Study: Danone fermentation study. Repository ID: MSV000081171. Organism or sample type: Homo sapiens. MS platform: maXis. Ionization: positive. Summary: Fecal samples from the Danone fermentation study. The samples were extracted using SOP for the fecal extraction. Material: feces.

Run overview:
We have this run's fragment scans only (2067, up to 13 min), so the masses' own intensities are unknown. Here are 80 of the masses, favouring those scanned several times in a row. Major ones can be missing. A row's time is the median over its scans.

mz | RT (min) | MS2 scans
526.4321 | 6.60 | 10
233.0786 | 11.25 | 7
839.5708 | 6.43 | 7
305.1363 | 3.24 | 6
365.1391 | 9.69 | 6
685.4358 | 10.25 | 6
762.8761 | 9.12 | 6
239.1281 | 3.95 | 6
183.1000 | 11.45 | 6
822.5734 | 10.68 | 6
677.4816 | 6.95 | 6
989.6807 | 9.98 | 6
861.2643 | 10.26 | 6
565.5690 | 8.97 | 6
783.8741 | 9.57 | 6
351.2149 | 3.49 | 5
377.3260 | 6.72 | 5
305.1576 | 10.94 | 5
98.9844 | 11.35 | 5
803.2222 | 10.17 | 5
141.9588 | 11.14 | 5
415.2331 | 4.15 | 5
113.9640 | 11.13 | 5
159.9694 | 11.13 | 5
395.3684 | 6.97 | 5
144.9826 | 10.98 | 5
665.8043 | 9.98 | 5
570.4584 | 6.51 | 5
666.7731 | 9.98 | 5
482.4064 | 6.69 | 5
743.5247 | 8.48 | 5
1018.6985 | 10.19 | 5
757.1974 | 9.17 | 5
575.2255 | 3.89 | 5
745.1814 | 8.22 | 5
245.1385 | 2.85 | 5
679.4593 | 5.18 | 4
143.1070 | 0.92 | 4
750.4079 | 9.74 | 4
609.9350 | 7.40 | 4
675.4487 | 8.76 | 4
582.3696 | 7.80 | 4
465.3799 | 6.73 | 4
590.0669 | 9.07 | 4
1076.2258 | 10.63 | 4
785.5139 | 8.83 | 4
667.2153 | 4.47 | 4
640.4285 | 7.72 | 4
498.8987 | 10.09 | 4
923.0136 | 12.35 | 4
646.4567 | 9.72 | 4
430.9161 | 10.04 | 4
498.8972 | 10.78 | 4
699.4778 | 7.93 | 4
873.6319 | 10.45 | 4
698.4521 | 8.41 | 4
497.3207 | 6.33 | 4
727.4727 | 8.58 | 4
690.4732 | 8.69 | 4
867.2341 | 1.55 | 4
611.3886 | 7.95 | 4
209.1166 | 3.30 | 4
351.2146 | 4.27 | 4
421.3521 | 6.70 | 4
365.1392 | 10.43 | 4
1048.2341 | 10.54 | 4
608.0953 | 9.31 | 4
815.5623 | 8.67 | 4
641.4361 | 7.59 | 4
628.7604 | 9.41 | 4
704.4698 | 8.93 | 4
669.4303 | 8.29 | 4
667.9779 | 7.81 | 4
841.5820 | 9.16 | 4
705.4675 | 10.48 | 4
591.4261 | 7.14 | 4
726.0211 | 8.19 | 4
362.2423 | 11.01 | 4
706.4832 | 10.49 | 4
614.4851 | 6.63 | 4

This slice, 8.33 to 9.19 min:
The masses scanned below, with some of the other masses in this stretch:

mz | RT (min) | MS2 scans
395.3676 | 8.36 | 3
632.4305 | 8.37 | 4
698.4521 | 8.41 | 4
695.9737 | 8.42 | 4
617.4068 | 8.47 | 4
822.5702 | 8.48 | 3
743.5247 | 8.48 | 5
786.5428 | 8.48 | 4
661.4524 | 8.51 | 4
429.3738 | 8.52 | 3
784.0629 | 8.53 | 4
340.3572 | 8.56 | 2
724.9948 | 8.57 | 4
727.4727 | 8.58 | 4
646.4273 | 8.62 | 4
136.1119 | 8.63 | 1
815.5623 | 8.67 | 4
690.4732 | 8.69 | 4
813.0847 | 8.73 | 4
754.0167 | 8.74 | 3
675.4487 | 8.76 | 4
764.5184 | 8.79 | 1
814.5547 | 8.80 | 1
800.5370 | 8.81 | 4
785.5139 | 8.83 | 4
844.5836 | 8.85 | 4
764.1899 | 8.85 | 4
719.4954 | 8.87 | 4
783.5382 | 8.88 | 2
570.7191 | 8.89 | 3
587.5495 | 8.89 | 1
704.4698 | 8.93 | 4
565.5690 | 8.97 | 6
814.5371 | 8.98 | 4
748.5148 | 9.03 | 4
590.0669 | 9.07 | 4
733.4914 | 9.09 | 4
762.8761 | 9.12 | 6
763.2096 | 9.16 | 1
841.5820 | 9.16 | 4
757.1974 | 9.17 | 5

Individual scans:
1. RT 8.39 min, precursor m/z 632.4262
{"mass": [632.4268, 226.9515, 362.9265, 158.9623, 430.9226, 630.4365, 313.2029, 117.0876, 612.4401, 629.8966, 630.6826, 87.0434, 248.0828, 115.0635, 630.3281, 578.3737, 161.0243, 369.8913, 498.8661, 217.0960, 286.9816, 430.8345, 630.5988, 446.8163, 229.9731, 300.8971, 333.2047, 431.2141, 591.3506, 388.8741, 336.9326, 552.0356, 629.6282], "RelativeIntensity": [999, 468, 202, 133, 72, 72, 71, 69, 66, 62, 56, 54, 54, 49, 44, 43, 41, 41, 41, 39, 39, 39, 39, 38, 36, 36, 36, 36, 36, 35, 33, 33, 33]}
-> Ion formula probably C33H63NO8P+. This scan alone may not settle the call.

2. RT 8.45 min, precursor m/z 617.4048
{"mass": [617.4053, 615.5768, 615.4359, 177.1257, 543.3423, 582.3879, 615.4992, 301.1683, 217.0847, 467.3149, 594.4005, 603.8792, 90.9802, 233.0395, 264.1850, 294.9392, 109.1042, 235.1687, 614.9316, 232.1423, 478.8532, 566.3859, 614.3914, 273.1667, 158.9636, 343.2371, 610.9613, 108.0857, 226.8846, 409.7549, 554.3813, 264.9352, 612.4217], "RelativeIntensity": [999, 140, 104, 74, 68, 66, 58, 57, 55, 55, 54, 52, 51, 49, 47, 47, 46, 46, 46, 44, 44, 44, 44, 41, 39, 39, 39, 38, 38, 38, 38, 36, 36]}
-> Ion formula probably C36H57O8+. This scan alone may not settle the call.

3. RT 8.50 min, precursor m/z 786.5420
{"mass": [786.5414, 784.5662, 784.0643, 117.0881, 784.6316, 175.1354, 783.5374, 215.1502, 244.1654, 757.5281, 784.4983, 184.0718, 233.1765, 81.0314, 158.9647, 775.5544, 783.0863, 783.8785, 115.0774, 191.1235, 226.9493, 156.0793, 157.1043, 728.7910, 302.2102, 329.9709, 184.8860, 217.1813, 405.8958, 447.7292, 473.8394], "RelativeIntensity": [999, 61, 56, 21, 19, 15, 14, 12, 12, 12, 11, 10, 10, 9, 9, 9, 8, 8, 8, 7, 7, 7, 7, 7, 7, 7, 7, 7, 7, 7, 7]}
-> Ion formula probably C46H77NO7P+. This scan alone may not settle the call.

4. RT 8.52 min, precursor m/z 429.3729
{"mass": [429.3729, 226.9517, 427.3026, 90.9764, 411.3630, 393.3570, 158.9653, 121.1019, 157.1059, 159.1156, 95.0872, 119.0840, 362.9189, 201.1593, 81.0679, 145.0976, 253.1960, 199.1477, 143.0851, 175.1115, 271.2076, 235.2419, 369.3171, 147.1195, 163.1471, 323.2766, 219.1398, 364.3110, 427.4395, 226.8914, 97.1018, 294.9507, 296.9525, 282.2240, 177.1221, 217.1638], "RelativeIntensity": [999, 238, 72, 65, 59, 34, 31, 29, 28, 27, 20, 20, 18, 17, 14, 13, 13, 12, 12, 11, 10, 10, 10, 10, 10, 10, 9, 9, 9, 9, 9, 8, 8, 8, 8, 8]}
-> Ion formula probably C29H49O2+.

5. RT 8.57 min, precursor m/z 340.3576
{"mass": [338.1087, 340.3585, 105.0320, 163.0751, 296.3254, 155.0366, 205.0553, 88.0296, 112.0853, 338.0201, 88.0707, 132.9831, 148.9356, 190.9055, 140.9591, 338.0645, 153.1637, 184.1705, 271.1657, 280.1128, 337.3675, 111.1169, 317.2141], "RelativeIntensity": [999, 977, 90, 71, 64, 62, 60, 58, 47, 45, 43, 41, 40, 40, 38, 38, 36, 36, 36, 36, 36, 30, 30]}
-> Ion formula probably C22H46NO+. This scan alone may not settle the call.

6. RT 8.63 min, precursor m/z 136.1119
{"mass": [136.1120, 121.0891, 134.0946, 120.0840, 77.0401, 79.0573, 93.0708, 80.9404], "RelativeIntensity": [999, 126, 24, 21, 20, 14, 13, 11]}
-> Ion formula C9H14N+; adduct and structure open. This scan alone may not settle the call.
Annotated peaks: 121.0891 = C8H11N+•; 136.1120 = C9H14N+ (precursor)

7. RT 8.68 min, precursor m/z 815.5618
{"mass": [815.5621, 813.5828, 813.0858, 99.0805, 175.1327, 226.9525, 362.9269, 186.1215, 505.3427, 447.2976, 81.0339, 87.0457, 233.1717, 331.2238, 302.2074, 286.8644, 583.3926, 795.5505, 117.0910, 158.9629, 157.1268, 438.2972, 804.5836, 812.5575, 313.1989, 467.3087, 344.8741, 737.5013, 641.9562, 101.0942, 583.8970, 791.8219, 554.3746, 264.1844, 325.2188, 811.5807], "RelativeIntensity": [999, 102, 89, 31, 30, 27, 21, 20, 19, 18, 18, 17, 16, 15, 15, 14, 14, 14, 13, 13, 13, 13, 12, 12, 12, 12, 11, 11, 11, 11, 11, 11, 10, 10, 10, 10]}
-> Ion formula probably C42H82NNaO10P+. What was isolated is the M+1 isotope of that ion.

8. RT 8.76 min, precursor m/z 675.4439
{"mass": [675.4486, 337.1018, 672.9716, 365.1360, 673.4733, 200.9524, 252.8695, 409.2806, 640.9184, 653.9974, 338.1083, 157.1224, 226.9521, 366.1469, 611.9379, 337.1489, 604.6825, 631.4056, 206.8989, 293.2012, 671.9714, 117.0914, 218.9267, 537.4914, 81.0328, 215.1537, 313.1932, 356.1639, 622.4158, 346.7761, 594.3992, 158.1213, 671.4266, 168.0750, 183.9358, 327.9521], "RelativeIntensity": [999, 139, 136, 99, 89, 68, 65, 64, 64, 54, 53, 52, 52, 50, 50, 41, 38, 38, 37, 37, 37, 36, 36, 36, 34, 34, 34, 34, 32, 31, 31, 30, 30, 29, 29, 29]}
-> By mass alone: 157.1224 C9H17O2+, 117.0914 C6H13O2+. Formula: undetermined. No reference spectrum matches.

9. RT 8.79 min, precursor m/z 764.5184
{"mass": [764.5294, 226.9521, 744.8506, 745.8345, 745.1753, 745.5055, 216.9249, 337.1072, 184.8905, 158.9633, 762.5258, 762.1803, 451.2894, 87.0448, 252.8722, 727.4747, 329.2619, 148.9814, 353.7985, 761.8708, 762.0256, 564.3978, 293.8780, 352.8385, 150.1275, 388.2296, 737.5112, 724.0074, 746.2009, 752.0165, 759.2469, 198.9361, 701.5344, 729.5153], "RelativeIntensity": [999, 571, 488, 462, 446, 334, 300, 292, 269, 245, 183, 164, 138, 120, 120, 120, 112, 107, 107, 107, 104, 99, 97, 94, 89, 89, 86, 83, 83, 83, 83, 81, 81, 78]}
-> Ion formula probably C43H75NO8P+. This scan alone may not settle the call.

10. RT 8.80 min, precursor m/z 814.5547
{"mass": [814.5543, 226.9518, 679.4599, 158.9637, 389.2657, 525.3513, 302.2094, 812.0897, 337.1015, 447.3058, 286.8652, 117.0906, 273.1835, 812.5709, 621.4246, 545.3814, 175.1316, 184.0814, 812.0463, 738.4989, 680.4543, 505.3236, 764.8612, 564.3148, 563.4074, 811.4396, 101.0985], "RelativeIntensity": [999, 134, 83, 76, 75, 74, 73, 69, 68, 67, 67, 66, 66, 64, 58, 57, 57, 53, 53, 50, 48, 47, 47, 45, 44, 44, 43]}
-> Ion formula probably C42H82NNaO10P+. This scan alone may not settle the call.

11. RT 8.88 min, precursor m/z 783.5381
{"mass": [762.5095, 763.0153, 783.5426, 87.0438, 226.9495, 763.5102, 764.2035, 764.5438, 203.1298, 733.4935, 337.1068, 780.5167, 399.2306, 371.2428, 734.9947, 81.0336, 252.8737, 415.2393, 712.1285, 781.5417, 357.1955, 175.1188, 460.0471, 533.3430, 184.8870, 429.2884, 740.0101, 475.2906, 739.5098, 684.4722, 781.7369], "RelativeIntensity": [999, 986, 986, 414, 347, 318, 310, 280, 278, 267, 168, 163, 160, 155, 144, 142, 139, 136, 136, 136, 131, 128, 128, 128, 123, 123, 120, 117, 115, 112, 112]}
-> By mass alone: 87.0438 C4H7O2+, 81.0336 C5H5O+. Formula: undetermined. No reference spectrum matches.

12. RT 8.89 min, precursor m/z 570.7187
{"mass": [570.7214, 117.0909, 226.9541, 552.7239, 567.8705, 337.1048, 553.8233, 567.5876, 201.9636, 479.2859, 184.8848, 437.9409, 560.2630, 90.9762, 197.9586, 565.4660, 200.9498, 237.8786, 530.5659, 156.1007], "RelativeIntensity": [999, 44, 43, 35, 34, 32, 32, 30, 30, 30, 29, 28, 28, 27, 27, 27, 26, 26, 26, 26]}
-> Reads as inorganic or metal-containing ion.

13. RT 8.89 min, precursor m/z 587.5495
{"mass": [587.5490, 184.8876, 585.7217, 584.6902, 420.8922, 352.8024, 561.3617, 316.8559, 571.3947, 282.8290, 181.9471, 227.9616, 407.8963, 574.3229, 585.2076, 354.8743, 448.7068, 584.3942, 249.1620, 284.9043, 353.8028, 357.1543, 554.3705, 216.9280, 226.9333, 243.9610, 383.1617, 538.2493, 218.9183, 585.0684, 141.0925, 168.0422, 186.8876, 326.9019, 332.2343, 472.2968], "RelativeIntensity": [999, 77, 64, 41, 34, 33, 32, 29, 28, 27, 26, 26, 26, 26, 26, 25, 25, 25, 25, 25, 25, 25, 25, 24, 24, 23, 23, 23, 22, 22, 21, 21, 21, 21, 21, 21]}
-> Reads as inorganic or metal-containing ion.

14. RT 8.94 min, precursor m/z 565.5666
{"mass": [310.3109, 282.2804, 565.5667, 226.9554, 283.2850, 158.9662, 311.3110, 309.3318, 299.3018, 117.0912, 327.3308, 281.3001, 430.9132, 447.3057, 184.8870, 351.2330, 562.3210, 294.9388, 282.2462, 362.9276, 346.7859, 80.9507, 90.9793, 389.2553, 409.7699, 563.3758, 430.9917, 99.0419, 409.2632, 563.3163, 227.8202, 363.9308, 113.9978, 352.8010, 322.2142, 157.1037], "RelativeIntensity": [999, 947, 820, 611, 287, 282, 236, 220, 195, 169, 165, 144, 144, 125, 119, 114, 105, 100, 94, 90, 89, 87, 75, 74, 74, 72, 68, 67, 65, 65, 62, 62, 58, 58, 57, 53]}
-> Ion formula C36H73N2O2+; adduct and structure open. This scan alone may not settle the call.

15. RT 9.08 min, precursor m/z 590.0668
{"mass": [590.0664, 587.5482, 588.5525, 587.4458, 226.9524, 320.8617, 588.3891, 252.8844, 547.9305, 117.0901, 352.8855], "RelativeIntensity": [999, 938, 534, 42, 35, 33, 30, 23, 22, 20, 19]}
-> Reads as inorganic or metal-containing ion. This scan alone may not settle the call.

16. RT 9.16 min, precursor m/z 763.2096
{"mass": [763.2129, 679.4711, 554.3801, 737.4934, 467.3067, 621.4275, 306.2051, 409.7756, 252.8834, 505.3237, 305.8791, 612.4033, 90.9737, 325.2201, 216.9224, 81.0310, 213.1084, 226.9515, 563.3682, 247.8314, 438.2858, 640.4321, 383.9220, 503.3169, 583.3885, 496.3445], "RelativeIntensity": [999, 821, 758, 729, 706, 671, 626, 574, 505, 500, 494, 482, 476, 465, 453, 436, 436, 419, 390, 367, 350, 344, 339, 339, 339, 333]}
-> Ion formula probably C33H40NaO19+. This scan alone may not settle the call.

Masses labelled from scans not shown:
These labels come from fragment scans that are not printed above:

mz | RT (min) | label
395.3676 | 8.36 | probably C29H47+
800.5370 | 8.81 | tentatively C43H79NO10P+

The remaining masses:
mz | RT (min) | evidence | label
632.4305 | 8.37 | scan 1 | tentatively C33H63NO8P+
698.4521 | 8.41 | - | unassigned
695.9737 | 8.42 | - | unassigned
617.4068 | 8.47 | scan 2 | tentatively C36H57O8+
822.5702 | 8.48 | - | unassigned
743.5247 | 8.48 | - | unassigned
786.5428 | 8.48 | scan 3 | tentatively C46H77NO7P+
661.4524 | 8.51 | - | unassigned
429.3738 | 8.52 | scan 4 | tentatively C29H49O2+
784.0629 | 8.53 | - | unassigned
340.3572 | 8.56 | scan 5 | tentatively C22H46NO+
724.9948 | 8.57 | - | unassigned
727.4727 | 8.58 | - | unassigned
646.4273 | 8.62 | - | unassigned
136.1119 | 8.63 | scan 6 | probably C9H14N+
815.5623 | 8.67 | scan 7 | perhaps an isotope peak of C42H82NNaO10P+
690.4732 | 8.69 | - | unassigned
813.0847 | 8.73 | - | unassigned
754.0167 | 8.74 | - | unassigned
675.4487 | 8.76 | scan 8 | unassigned
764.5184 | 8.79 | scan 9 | tentatively C43H75NO8P+
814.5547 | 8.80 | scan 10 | tentatively C42H82NNaO10P+
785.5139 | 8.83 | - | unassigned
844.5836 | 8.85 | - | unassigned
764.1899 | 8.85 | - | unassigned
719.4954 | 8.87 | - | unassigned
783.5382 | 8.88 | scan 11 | unassigned
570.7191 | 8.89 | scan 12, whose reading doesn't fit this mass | unassigned
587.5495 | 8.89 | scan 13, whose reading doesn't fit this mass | unassigned
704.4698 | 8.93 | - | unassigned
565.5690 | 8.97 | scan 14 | probably C36H73N2O2+
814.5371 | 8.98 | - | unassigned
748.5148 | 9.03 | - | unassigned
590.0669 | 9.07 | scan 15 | probably an inorganic or metal-containing ion
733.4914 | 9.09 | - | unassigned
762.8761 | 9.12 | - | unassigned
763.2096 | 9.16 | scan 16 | tentatively C33H40NaO19+
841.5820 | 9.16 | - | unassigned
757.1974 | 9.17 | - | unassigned